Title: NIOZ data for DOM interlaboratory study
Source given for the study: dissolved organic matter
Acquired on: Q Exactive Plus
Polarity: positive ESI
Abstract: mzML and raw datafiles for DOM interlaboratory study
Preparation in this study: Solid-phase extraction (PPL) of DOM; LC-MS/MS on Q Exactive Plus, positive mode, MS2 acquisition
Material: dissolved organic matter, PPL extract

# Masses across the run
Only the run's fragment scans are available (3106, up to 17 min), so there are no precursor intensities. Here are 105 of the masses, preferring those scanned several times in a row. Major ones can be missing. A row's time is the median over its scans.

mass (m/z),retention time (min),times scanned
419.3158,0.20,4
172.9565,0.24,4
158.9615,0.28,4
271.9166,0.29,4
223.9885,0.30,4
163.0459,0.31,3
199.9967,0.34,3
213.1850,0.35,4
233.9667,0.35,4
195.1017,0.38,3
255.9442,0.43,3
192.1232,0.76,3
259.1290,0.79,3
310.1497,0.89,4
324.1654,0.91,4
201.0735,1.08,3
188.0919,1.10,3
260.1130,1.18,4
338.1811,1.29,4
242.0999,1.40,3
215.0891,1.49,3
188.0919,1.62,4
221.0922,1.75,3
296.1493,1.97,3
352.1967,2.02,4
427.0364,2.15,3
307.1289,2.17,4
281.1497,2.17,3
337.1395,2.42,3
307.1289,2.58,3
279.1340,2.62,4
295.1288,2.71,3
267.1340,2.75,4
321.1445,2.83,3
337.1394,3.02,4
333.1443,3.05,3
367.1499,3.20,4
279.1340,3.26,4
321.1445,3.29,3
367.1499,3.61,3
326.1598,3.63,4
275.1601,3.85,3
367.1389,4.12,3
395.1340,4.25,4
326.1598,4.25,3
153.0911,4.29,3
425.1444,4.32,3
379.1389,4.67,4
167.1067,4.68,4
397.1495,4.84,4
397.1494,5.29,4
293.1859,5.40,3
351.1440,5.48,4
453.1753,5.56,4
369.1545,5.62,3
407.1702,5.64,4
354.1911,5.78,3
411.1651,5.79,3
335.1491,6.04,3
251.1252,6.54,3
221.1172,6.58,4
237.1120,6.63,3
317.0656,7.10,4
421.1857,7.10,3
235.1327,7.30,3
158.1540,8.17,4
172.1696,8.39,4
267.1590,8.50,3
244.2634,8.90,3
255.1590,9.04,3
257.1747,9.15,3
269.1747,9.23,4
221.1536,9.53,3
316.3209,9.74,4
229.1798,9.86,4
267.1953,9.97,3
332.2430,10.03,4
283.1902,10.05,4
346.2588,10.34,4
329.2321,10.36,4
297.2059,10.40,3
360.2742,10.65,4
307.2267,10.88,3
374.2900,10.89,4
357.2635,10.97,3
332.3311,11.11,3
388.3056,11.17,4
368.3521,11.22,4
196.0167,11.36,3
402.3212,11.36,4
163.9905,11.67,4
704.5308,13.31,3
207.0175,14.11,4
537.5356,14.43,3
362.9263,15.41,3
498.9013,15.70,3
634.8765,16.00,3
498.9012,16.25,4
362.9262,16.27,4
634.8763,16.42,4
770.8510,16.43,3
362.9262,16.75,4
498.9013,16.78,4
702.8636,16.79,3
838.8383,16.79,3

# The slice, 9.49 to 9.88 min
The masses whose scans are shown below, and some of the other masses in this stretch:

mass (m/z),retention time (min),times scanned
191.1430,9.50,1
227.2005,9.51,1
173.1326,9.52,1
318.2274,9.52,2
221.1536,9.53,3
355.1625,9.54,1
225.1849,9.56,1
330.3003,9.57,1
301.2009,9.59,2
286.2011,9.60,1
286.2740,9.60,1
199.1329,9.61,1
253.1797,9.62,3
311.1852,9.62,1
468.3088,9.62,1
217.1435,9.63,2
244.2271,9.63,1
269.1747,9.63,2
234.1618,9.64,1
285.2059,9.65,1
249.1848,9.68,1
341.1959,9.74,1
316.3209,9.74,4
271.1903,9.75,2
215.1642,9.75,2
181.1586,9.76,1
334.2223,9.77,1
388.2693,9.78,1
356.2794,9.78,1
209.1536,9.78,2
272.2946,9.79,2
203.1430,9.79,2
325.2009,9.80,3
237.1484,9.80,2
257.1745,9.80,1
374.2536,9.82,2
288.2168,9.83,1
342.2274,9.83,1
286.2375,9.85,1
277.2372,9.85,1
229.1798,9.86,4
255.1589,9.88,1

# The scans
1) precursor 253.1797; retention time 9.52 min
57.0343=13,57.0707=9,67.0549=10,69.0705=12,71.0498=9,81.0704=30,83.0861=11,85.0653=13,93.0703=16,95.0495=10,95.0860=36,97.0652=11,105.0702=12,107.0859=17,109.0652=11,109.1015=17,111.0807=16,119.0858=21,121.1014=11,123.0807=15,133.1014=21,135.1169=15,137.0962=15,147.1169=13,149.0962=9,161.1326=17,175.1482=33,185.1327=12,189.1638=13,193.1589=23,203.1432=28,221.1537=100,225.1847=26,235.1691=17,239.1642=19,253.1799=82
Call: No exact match. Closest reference: Methyl jasmonate, CCC=CCC1C(=O)CCC1CC(=O)OC ([M+H]+ 225.1485), shifted by +28.0313 (+C2H4). So [M+H]+ of C15H24O3. The scaffold is a hypothesis.
Annotated peaks: m/z 253.1799 C15H25O3+ (precursor); m/z 235.1691 C15H23O2+ loss of H2O; m/z 221.1537 C14H21O2+ loss of CH4O; m/z 203.1432 C14H19O+; m/z 193.1589 C13H21O+ loss of C2H4O2; m/z 189.1638 C14H21+ loss of CH2O2 + H2O; m/z 175.1482 C13H19+ loss of C2H6O3; m/z 161.1326 C12H17+ loss of C3H8O3; m/z 149.0962 C10H13O+ loss of C5H12O2; m/z 147.1169 C11H15+ loss of C4H10O3; m/z 137.0962 C9H13O+ loss of C6H12O2; m/z 135.1169 C10H15+ loss of C5H10O3; m/z 133.1014 C10H13+ loss of C5H12O3; m/z 123.0807 C8H11O+ loss of C7H14O2; m/z 121.1014 C9H13+ loss of C6H12O3; m/z 119.0858 C9H11+ loss of C6H14O3; m/z 111.0807 C7H11O+ loss of C8H14O2; m/z 109.1015 C8H13+ loss of C7H12O3; m/z 109.0652 C7H9O+ loss of C8H16O2; m/z 107.0859 C8H11+ loss of C7H14O3; m/z 105.0702 C8H9+ loss of C7H16O3; m/z 97.0652 C6H9O+ loss of C9H16O2; m/z 95.0860 C7H11+ loss of C8H14O3; m/z 95.0495 C6H7O+ loss of C9H18O2; m/z 93.0703 C7H9+ loss of C8H16O3; m/z 85.0653 C5H9O+ loss of C10H16O2; m/z 83.0861 C6H11+ loss of C9H14O3; m/z 81.0704 C6H9+ loss of C9H16O3; m/z 69.0705 C5H9+ loss of C10H16O3; m/z 67.0549 C5H7+ loss of C10H18O3; m/z 57.0707 C4H9+ loss of C11H16O3; m/z 57.0343 C3H5O+ loss of C12H20O2

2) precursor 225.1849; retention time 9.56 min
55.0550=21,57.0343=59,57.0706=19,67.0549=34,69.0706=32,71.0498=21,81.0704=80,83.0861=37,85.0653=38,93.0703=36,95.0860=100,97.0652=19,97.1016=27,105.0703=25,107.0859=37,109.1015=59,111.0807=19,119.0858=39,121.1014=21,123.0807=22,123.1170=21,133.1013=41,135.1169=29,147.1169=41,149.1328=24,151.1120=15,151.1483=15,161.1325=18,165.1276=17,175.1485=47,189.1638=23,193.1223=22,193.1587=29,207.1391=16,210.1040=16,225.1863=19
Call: The ion is C14H25O2+.
Annotated peaks: m/z 225.1863 C14H25O2+ (precursor); m/z 193.1587 C13H21O+ loss of CH4O; m/z 189.1638 C14H21+ loss of 2 H2O; m/z 175.1485 C13H19+; m/z 165.1276 C11H17O+ loss of C3H8O; m/z 161.1325 C12H17+; m/z 151.1483 C11H19+ loss of C3H6O2; m/z 151.1120 C10H15O+ loss of C4H10O; m/z 149.1328 C11H17+ loss of C3H8O2; m/z 147.1169 C11H15+; m/z 135.1169 C10H15+ loss of C4H10O2; m/z 123.1170 C9H15+ loss of C5H10O2; m/z 123.0807 C8H11O+ loss of C6H14O; m/z 121.1014 C9H13+ loss of C5H12O2; m/z 119.0858 C9H11+; m/z 111.0807 C7H11O+ loss of C7H14O; m/z 109.1015 C8H13+ loss of C6H12O2; m/z 107.0859 C8H11+ loss of C6H14O2; m/z 105.0703 C8H9+; m/z 97.1016 C7H13+ loss of C7H12O2; m/z 97.0652 C6H9O+ loss of C8H16O; m/z 95.0860 C7H11+ loss of C7H14O2; m/z 93.0703 C7H9+ loss of C7H16O2; m/z 85.0653 C5H9O+ loss of C9H16O; m/z 83.0861 C6H11+ loss of C8H14O2; m/z 81.0704 C6H9+ loss of C8H16O2; m/z 71.0498 C4H7O+ loss of C10H18O; m/z 69.0706 C5H9+ loss of C9H16O2; m/z 67.0549 C5H7+ loss of C9H18O2; m/z 57.0706 C4H9+ loss of C10H16O2; m/z 57.0343 C3H5O+ loss of C11H20O; m/z 55.0550 C4H7+ loss of C10H18O2

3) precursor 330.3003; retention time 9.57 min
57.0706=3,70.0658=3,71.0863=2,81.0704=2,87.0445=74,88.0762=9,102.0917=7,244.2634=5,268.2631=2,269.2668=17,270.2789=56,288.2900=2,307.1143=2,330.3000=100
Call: The ion is C19H40NO3+.
Ranked candidates for C19H39NO3 [M+H]+: CCCCCCCCCCCCCN(CCO)CCOC(C)=O (in silico) (0.14); something else (0.86)
Annotated peaks: m/z 330.3000 C19H40NO3+ (precursor); m/z 244.2634 C15H34NO+ loss of C4H6O2; m/z 102.0917 C5H12NO+; m/z 88.0762 C4H10NO+; m/z 87.0445 C4H7O2+; m/z 70.0658 C4H8N+; m/z 57.0706 C4H9+

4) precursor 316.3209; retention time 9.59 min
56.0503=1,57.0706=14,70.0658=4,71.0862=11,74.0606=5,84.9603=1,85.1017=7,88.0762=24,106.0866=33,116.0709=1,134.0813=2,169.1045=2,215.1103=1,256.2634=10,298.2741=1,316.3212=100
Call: The ion is C19H42NO2+.
Annotated peaks: m/z 316.3212 C19H42NO2+ (precursor); m/z 256.2634 C16H34NO+ loss of C3H8O; m/z 85.1017 C6H13+; m/z 71.0862 C5H11+; m/z 57.0706 C4H9+

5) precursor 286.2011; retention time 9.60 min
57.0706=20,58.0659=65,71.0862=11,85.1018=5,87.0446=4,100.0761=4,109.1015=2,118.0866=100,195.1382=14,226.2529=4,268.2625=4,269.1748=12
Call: The ion is C15H28NO4+.
Annotated peaks: m/z 269.1748 C15H25O4+ loss of NH3; m/z 195.1382 C12H19O2+ loss of C3H9NO2; m/z 85.1018 C6H13+; m/z 71.0862 C5H11+; m/z 57.0706 C4H9+

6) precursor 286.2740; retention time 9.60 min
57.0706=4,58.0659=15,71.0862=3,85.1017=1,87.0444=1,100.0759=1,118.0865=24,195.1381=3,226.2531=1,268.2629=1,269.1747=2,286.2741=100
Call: The ion is C17H36NO2+.
Ranked candidates for C17H36NO2 [M]+: 2-carboxyethyl-dodecyl-dimethylazanium, CCCCCCCCCCCC[N+](C)(C)CCC(=O)O (0.43); something else (0.57)
Annotated peaks: m/z 286.2741 C17H36NO2+ (precursor); m/z 118.0865 C5H12NO2+ loss of C12H24; m/z 85.1017 C6H13+; m/z 71.0862 C5H11+; m/z 58.0659 C3H8N+; m/z 57.0706 C4H9+

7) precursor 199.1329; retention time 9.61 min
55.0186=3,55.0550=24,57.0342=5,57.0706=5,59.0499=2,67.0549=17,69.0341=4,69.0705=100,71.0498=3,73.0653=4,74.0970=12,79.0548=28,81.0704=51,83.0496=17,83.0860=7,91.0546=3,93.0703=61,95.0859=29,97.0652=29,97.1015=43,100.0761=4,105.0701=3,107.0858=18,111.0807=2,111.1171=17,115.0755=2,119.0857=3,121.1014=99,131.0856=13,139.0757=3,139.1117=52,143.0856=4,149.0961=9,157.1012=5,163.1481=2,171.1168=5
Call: The ion is C11H19O3+.
Annotated peaks: m/z 149.0961 C10H13O+; m/z 139.1117 C9H15O+ loss of C2H4O2; m/z 131.0856 C10H11+; m/z 121.1014 C9H13+ loss of C2H6O3; m/z 111.1171 C8H15+ loss of C3H4O3; m/z 107.0858 C8H11+ loss of C3H8O3; m/z 97.1015 C7H13+ loss of C4H6O3; m/z 97.0652 C6H9O+ loss of C5H10O2; m/z 95.0859 C7H11+ loss of C4H8O3; m/z 93.0703 C7H9+ loss of C4H10O3; m/z 83.0860 C6H11+ loss of C5H8O3; m/z 83.0496 C5H7O+ loss of C6H12O2; m/z 81.0704 C6H9+ loss of C5H10O3; m/z 79.0548 C6H7+ loss of C5H12O3; m/z 73.0653 C4H9O+ loss of C7H10O2; m/z 69.0705 C5H9+ loss of C6H10O3; m/z 67.0549 C5H7+ loss of C6H12O3; m/z 57.0706 C4H9+ loss of C7H10O3; m/z 57.0342 C3H5O+ loss of C8H14O2; m/z 55.0550 C4H7+ loss of C7H12O3

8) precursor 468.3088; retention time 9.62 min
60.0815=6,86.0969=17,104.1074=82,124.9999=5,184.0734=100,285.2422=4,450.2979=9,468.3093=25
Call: [M+H]+ of LPC 14:0, C22H46NO7P (rule-based lipid annotation). The spectrum gives chain length, not branching or attachment site.
Annotated peaks: m/z 468.3093 C22H47NO7P+ (precursor); m/z 184.0734 C5H15NO4P+; m/z 124.9999 C2H6O4P+; m/z 104.1074 C5H14NO+; m/z 86.0969 C5H12N+; m/z 60.0815 C3H10N+

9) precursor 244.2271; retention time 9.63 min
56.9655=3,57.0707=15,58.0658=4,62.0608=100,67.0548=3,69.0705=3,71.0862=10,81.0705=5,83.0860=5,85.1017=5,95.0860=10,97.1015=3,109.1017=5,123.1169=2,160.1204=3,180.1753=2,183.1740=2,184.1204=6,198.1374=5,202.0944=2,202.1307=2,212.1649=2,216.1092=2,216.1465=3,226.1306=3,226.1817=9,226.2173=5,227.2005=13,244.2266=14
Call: NAE 12:0, C14H29NO2, [M+H]+; N-acylethanolamine by its class-specific fragments.
Annotated peaks: m/z 244.2266 C14H30NO2+ (precursor); m/z 227.2005 C14H27O2+ loss of NH3; m/z 226.2173 C14H28NO+ loss of H2O; m/z 109.1017 C8H13+; m/z 95.0860 C7H11+; m/z 85.1017 C6H13+ loss of C8H17NO2; m/z 83.0860 C6H11+ loss of C8H19NO2; m/z 81.0705 C6H9+; m/z 71.0862 C5H11+ loss of C9H19NO2; m/z 62.0608 C2H8NO+ loss of C12H22O; m/z 57.0707 C4H9+ loss of C10H21NO2

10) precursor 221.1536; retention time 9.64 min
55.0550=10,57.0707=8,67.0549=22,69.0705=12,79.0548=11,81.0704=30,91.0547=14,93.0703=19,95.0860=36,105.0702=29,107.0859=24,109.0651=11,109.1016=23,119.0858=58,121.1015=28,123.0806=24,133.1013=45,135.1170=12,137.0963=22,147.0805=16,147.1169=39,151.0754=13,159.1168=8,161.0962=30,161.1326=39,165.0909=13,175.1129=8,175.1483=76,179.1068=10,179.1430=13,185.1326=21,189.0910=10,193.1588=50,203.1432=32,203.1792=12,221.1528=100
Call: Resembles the [M+H-2H2O]+ spectrum of 5-hydroxyculmorin (CC1(C)C(O)CCC2(C)C3C(O)CC2(C)C(O)C31, m/z 219.1743); the precursor differs by +O -CH2. Ion formula C14H21O2+. Treat the relationship as a lead only.
Annotated peaks: m/z 221.1528 C14H21O2+ (precursor); m/z 203.1432 C14H19O+ loss of H2O; m/z 193.1588 C13H21O+ loss of CO; m/z 179.1430 C12H19O+ loss of C2H2O; m/z 179.1068 C11H15O2+ loss of C3H6; m/z 175.1483 C13H19+ loss of CH2O2; m/z 175.1129 C12H15O+ loss of C2H6O; m/z 165.0909 C10H13O2+ loss of C4H8; m/z 161.1326 C12H17+ loss of C2H4O2; m/z 161.0962 C11H13O+ loss of C3H8O; m/z 159.1168 C12H15+ loss of C2H6O2; m/z 151.0754 C9H11O2+ loss of C5H10; m/z 147.1169 C11H15+ loss of C3H6O2; m/z 147.0805 C10H11O+ loss of C4H10O; m/z 137.0963 C9H13O+ loss of C5H8O; m/z 135.1170 C10H15+ loss of C4H6O2; m/z 133.1013 C10H13+ loss of C4H8O2; m/z 123.0806 C8H11O+ loss of C6H10O; m/z 121.1015 C9H13+ loss of C5H8O2; m/z 119.0858 C9H11+ loss of C5H10O2; m/z 109.1016 C8H13+ loss of C6H8O2; m/z 109.0651 C7H9O+ loss of C7H12O; m/z 107.0859 C8H11+ loss of C6H10O2; m/z 105.0702 C8H9+ loss of C6H12O2; m/z 95.0860 C7H11+ loss of C7H10O2; m/z 93.0703 C7H9+ loss of C7H12O2; m/z 91.0547 C7H7+ loss of C7H14O2; m/z 81.0704 C6H9+ loss of C8H12O2; m/z 79.0548 C6H7+ loss of C8H14O2; m/z 69.0705 C5H9+ loss of C9H12O2; m/z 67.0549 C5H7+ loss of C9H14O2

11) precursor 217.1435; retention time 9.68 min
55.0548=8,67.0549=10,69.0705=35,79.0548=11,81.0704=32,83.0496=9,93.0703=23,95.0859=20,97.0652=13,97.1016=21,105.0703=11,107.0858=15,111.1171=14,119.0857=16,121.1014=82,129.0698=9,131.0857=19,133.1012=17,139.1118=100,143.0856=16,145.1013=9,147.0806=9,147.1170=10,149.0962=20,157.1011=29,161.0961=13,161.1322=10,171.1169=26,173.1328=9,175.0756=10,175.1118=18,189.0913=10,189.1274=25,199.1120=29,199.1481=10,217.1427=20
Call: Level 3: C11H20O4 | [M+H]+ | 10-Methoxy-10-oxodecanoic acid or isomer | COC(=O)CCCCCCCCC(=O)O Lipid shorthand: FA 10:1;O2 methyl ester.
Annotated peaks: m/z 217.1427 C11H21O4+ (precursor); m/z 149.0962 C10H13O+; m/z 139.1118 C9H15O+ loss of C2H6O3; m/z 131.0857 C10H11+; m/z 121.1014 C9H13+; m/z 119.0857 C9H11+; m/z 111.1171 C8H15+ loss of C3H6O4; m/z 107.0858 C8H11+; m/z 105.0703 C8H9+; m/z 97.1016 C7H13+ loss of C4H8O4; m/z 97.0652 C6H9O+ loss of C5H12O3; m/z 95.0859 C7H11+ loss of C4H10O4; m/z 93.0703 C7H9+; m/z 83.0496 C5H7O+ loss of C6H14O3; m/z 81.0704 C6H9+ loss of C5H12O4; m/z 79.0548 C6H7+; m/z 69.0705 C5H9+ loss of C6H12O4; m/z 67.0549 C5H7+ loss of C6H14O4; m/z 55.0548 C4H7+ loss of C7H14O4

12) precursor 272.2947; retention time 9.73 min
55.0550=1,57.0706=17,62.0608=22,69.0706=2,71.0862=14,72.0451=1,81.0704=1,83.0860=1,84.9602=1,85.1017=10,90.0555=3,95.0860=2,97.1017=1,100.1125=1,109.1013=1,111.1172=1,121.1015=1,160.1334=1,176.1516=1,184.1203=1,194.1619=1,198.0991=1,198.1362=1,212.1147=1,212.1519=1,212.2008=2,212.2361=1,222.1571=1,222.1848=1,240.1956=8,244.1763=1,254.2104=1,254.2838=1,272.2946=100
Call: C17H38NO+; most likely C17H37NO as [M+H]+. No structure assigned.
Ranked candidates for C17H37NO [M+H]+: CCCCCCCCCCCCCC(C)NCCO (in silico) (0.12); 2-pentadecoxyethanamine, CCCCCCCCCCCCCCCOCCN (0.10); something else (0.78)
Annotated peaks: m/z 272.2946 C17H38NO+ (precursor); m/z 109.1013 C8H13+; m/z 97.1017 C7H13+; m/z 95.0860 C7H11+; m/z 85.1017 C6H13+ loss of C11H25NO; m/z 83.0860 C6H11+; m/z 71.0862 C5H11+; m/z 69.0706 C5H9+; m/z 62.0608 C2H8NO+; m/z 57.0706 C4H9+

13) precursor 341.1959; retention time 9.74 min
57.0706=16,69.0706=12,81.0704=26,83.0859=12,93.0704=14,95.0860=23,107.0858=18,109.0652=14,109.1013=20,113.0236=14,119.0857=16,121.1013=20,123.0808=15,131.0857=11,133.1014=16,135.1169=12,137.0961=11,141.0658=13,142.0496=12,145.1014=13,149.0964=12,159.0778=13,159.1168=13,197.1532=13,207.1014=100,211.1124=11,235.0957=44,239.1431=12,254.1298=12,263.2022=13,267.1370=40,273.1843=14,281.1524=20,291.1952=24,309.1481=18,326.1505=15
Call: The ion is C18H29O6+.
Annotated peaks: m/z 263.2022 C17H27O2+ loss of CH2O4; m/z 239.1431 C17H19O+; m/z 211.1124 C15H15O+; m/z 207.1014 C12H15O3+ loss of C6H14O3; m/z 159.1168 C12H15+ loss of C6H14O6; m/z 149.0964 C10H13O+ loss of C8H16O5; m/z 145.1014 C11H13+ loss of C7H16O6; m/z 137.0961 C9H13O+; m/z 135.1169 C10H15+; m/z 133.1014 C10H13+; m/z 131.0857 C10H11+; m/z 123.0808 C8H11O+; m/z 121.1013 C9H13+; m/z 119.0857 C9H11+; m/z 113.0236 C5H5O3+; m/z 109.1013 C8H13+; m/z 109.0652 C7H9O+; m/z 107.0858 C8H11+; m/z 95.0860 C7H11+; m/z 93.0704 C7H9+; m/z 83.0859 C6H11+; m/z 81.0704 C6H9+; m/z 69.0706 C5H9+; m/z 57.0706 C4H9+

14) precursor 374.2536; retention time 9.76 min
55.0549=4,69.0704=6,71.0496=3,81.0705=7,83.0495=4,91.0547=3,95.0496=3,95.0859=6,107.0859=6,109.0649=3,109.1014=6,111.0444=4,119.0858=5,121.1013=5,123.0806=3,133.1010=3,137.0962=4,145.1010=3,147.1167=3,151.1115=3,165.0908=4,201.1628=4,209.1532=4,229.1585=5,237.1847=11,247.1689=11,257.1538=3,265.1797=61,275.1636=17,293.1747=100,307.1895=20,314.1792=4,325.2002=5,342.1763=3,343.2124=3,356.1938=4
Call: C19H36NO6+; most likely C19H32O6 as [M+NH4]+. No structure assigned.
Annotated peaks: m/z 293.1747 C17H25O4+; m/z 265.1797 C16H25O3+; m/z 237.1847 C15H25O2+ loss of C4H11NO4; m/z 229.1585 C16H21O+; m/z 165.0908 C10H13O2+; m/z 121.1013 C9H13+; m/z 119.0858 C9H11+; m/z 111.0444 C6H7O2+; m/z 109.1014 C8H13+; m/z 107.0859 C8H11+; m/z 95.0859 C7H11+; m/z 81.0705 C6H9+; m/z 69.0704 C5H9+

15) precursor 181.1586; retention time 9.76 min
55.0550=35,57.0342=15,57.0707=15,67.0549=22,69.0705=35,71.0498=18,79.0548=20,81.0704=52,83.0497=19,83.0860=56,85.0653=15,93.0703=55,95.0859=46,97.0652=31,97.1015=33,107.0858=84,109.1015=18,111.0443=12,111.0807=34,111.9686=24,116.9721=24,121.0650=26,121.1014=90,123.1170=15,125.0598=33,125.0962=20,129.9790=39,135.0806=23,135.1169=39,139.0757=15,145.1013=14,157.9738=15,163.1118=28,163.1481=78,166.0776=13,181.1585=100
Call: The ion is C12H21O+.
Annotated peaks: m/z 181.1585 C12H21O+ (precursor); m/z 163.1481 C12H19+ loss of H2O; m/z 135.1169 C10H15+ loss of C2H6O; m/z 125.0962 C8H13O+ loss of C4H8; m/z 123.1170 C9H15+ loss of C3H6O; m/z 121.1014 C9H13+ loss of C3H8O; m/z 111.0807 C7H11O+ loss of C5H10; m/z 109.1015 C8H13+ loss of C4H8O; m/z 107.0858 C8H11+ loss of C4H10O; m/z 97.1015 C7H13+ loss of C5H8O; m/z 97.0652 C6H9O+ loss of C6H12; m/z 95.0859 C7H11+ loss of C5H10O; m/z 93.0703 C7H9+ loss of C5H12O; m/z 85.0653 C5H9O+ loss of C7H12; m/z 83.0860 C6H11+ loss of C6H10O; m/z 83.0497 C5H7O+ loss of C7H14; m/z 81.0704 C6H9+ loss of C6H12O; m/z 79.0548 C6H7+ loss of C6H14O; m/z 71.0498 C4H7O+ loss of C8H14; m/z 69.0705 C5H9+ loss of C7H12O; m/z 67.0549 C5H7+ loss of C7H14O; m/z 57.0707 C4H9+ loss of C8H12O; m/z 57.0342 C3H5O+ loss of C9H16; m/z 55.0550 C4H7+ loss of C8H14O

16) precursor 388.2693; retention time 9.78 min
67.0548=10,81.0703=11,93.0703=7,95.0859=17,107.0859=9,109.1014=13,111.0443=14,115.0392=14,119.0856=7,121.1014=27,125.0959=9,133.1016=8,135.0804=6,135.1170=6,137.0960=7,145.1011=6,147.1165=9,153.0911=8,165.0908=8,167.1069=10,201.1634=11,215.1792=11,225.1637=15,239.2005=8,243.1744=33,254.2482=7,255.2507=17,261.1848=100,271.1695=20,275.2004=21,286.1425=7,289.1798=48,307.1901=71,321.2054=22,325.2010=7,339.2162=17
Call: C20H38NO6+; most likely C20H34O6 as [M+NH4]+. No structure assigned.
Annotated peaks: m/z 325.2010 C18H29O5+; m/z 289.1798 C18H25O3+; m/z 275.2004 C18H27O2+; m/z 271.1695 C18H23O2+; m/z 261.1848 C17H25O2+; m/z 254.2482 C16H32NO+ loss of C4H6O5; m/z 243.1744 C17H23O+; m/z 239.2005 C15H27O2+ loss of C5H11NO4; m/z 225.1637 C17H21+; m/z 201.1634 C15H21+; m/z 167.1069 C10H15O2+; m/z 165.0908 C10H13O2+; m/z 153.0911 C9H13O2+; m/z 147.1165 C11H15+; m/z 145.1011 C11H13+; m/z 137.0960 C9H13O+; m/z 135.1170 C10H15+; m/z 135.0804 C9H11O+; m/z 133.1016 C10H13+; m/z 125.0959 C8H13O+; m/z 121.1014 C9H13+; m/z 119.0856 C9H11+; m/z 115.0392 C5H7O3+; m/z 111.0443 C6H7O2+; m/z 109.1014 C8H13+; m/z 107.0859 C8H11+; m/z 95.0859 C7H11+; m/z 93.0703 C7H9+; m/z 81.0703 C6H9+; m/z 67.0548 C5H7+

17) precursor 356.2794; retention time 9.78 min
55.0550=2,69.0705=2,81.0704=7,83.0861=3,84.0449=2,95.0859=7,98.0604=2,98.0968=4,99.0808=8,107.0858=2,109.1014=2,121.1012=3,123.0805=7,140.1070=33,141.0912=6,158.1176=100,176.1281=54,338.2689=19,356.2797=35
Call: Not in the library, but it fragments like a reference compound (CC(C)CC1NC(=O)CCCCCCCC(C)OC(=O)CC1O) offset by +28.0313 = +C2H4. Ion C20H38NO4+, neutral C20H37NO4. The formula is firmer than the structure.
Annotated peaks: m/z 356.2797 C20H38NO4+ (precursor); m/z 176.1281 C8H18NO3+ loss of C12H20O; m/z 158.1176 C8H16NO2+ loss of C12H22O2; m/z 140.1070 C8H14NO+; m/z 123.0805 C8H11O+; m/z 107.0858 C8H11+

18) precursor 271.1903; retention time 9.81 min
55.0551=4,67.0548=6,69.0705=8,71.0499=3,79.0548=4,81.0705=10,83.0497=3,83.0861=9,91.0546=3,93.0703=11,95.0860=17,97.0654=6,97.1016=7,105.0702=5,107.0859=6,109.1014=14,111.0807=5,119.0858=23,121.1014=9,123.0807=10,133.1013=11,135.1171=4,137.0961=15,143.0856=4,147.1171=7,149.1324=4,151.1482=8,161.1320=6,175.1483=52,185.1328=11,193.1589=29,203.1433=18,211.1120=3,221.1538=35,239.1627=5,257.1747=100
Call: Tentatively the lipid FA 14:2;O2 methyl ester (C15H26O4, [M+H]+).
Annotated peaks: m/z 257.1747 C14H25O4+ loss of CH2; m/z 221.1538 C14H21O2+; m/z 203.1433 C14H19O+; m/z 193.1589 C13H21O+ loss of C2H6O3; m/z 185.1328 C14H17+; m/z 175.1483 C13H19+; m/z 161.1320 C12H17+; m/z 151.1482 C11H19+ loss of C4H8O4; m/z 147.1171 C11H15+; m/z 137.0961 C9H13O+ loss of C6H14O3; m/z 133.1013 C10H13+; m/z 123.0807 C8H11O+ loss of C7H16O3; m/z 121.1014 C9H13+ loss of C6H14O4; m/z 119.0858 C9H11+; m/z 111.0807 C7H11O+ loss of C8H16O3; m/z 109.1014 C8H13+ loss of C7H14O4; m/z 107.0859 C8H11+ loss of C7H16O4; m/z 105.0702 C8H9+; m/z 97.1016 C7H13+ loss of C8H14O4; m/z 97.0654 C6H9O+ loss of C9H18O3; m/z 95.0860 C7H11+ loss of C8H16O4; m/z 93.0703 C7H9+ loss of C8H18O4; m/z 83.0861 C6H11+ loss of C9H16O4; m/z 81.0705 C6H9+ loss of C9H18O4; m/z 69.0705 C5H9+; m/z 67.0548 C5H7+

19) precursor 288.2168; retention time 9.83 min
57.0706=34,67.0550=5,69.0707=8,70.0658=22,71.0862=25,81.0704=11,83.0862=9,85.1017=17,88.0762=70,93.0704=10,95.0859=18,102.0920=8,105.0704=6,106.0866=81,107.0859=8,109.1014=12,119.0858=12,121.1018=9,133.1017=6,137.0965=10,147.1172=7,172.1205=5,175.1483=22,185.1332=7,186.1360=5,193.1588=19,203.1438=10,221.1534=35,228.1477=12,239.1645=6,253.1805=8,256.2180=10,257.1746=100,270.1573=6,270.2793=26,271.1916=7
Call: Comes out with scan 18, and the two masses fit one molecule, C15H26O4, as [M+H]+ there and [M+NH4]+ here. So this ion is probably C15H30NO4+.
Annotated peaks: m/z 271.1916 C15H27O4+ loss of NH3; m/z 257.1746 C14H25O4+ loss of CH5N; m/z 253.1805 C15H25O3+ loss of H2O + NH3; m/z 239.1645 C14H23O3+; m/z 221.1534 C14H21O2+; m/z 203.1438 C14H19O+; m/z 193.1588 C13H21O+; m/z 185.1332 C14H17+; m/z 175.1483 C13H19+; m/z 147.1172 C11H15+; m/z 137.0965 C9H13O+; m/z 133.1017 C10H13+; m/z 121.1018 C9H13+; m/z 119.0858 C9H11+; m/z 109.1014 C8H13+ loss of C7H17NO4; m/z 107.0859 C8H11+; m/z 105.0704 C8H9+; m/z 95.0859 C7H11+ loss of C8H19NO4; m/z 93.0704 C7H9+; m/z 85.1017 C6H13+; m/z 83.0862 C6H11+; m/z 81.0704 C6H9+; m/z 71.0862 C5H11+; m/z 69.0707 C5H9+; m/z 67.0550 C5H7+; m/z 57.0706 C4H9+

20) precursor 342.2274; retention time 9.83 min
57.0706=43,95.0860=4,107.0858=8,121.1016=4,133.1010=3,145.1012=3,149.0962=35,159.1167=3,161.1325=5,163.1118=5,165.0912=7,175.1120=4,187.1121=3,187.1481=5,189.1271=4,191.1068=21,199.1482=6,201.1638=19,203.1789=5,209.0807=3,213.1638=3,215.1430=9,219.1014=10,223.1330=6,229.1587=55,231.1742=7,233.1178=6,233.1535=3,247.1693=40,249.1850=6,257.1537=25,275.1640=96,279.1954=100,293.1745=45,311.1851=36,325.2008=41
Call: C18H32NO5+; most likely C18H28O5 as [M+NH4]+. No structure assigned.
Annotated peaks: m/z 279.1954 C17H27O3+ loss of CH5NO2; m/z 275.1640 C17H23O3+; m/z 257.1537 C17H21O2+; m/z 249.1850 C16H25O2+ loss of C2H7NO3; m/z 247.1693 C16H23O2+; m/z 231.1742 C16H23O+; m/z 229.1587 C16H21O+; m/z 223.1330 C13H19O3+ loss of C5H13NO2; m/z 215.1430 C15H19O+; m/z 201.1638 C15H21+; m/z 199.1482 C15H19+; m/z 187.1481 C14H19+; m/z 165.0912 C10H13O2+ loss of C8H19NO3; m/z 163.1118 C11H15O+ loss of C7H17NO4; m/z 161.1325 C12H17+ loss of C6H15NO5; m/z 149.0962 C10H13O+ loss of C8H19NO4; m/z 121.1016 C9H13+; m/z 107.0858 C8H11+; m/z 57.0706 C4H9+

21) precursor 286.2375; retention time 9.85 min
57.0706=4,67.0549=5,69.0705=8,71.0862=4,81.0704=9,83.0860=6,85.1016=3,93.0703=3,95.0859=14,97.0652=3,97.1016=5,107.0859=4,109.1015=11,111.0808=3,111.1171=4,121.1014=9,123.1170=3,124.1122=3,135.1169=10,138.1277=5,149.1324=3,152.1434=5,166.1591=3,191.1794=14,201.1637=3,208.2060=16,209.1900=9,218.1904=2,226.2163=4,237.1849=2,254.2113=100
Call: C16H32NO3+; most likely C16H31NO3 as [M+H]+. No structure assigned.
Annotated peaks: m/z 254.2113 C15H28NO2+ loss of CH4O; m/z 226.2163 C14H28NO+ loss of C2H4O2; m/z 209.1900 C14H25O+ loss of C2H7NO2; m/z 208.2060 C14H26N+ loss of C2H6O3; m/z 191.1794 C14H23+; m/z 152.1434 C10H18N+ loss of C6H14O3; m/z 138.1277 C9H16N+ loss of C7H16O3; m/z 135.1169 C10H15+; m/z 121.1014 C9H13+; m/z 109.1015 C8H13+ loss of C8H19NO3; m/z 107.0859 C8H11+; m/z 97.1016 C7H13+ loss of C9H19NO3; m/z 95.0859 C7H11+ loss of C9H21NO3; m/z 83.0860 C6H11+; m/z 81.0704 C6H9+; m/z 71.0862 C5H11+; m/z 69.0705 C5H9+; m/z 67.0549 C5H7+; m/z 57.0706 C4H9+

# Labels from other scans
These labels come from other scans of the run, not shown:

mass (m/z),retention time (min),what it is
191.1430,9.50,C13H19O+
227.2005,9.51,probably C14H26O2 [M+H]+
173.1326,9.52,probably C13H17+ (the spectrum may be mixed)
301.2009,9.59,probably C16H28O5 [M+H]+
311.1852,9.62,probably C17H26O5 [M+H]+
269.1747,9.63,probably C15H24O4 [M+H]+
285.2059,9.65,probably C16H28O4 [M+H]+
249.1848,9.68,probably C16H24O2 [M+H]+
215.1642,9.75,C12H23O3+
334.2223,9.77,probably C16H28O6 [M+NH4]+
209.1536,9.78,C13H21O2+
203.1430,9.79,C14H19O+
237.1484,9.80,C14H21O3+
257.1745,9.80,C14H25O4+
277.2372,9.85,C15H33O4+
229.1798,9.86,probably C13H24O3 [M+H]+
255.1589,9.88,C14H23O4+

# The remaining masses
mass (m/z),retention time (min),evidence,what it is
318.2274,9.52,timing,probably [M+NH4]+ of the molecule that gives 301.2009 (C16H28O5)
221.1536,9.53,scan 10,C14H21O2+
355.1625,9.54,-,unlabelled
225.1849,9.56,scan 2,C14H25O2+
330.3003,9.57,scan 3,C19H40NO3+
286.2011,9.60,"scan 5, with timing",probably [M+NH4]+ of the molecule that gives 269.1747 (C15H24O4)
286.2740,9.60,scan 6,C17H36NO2+
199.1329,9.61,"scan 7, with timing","probably [M+H-H2O]+ of the molecule that gives 217.1435 (tentatively 10-Methoxy-10-oxodecanoic acid or an isomer), usually a lab contaminant"
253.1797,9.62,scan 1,probably C15H24O3 [M+H]+
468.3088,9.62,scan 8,"LPC 14:0, C22H46NO7P [M+H]+"
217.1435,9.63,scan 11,"tentatively 10-Methoxy-10-oxodecanoic acid or an isomer, C11H20O4 [M+H]+, usually a lab contaminant"
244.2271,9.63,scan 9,"NAE 12:0, C14H29NO2 [M+H]+"
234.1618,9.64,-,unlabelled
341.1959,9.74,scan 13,C18H29O6+
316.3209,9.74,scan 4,C19H42NO2+
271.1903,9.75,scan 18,"tentatively FA 14:2;O2 methyl ester, C15H26O4 [M+H]+"
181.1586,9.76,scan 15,C12H21O+
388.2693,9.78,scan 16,probably C20H34O6 [M+NH4]+
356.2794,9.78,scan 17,C20H38NO4+
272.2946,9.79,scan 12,probably C17H37NO [M+H]+
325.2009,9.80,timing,probably [M+H]+ of the molecule that gives 342.2274 (C18H28O5)
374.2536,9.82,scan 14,probably C19H32O6 [M+NH4]+
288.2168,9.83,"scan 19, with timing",probably [M+NH4]+ of the molecule that gives 271.1903 (tentatively FA 14:2;O2 methyl ester)
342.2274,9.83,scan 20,probably C18H28O5 [M+NH4]+
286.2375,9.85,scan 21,probably C16H31NO3 [M+H]+

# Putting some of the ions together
- At 9.59 min, 2 masses probably come from one molecule, C16H28O5: 301.2009 [M+H]+ and 318.2274 [M+NH4]+.
- At 9.63 min, 2 masses probably come from one molecule, tentatively 10-Methoxy-10-oxodecanoic acid or an isomer (C11H20O4), usually a lab contaminant: 217.1435 [M+H]+ and 199.1329 [M+H-H2O]+.
- At 9.63 min, 2 masses probably come from one molecule, C15H24O4: 269.1747 [M+H]+ and 286.2011 [M+NH4]+.
- At 9.75 min, 2 masses probably come from one molecule, tentatively FA 14:2;O2 methyl ester (C15H26O4): 271.1903 [M+H]+ and 288.2168 [M+NH4]+.
- At 9.83 min, 2 masses probably come from one molecule, C18H28O5: 342.2274 [M+NH4]+ and 325.2009 [M+H]+.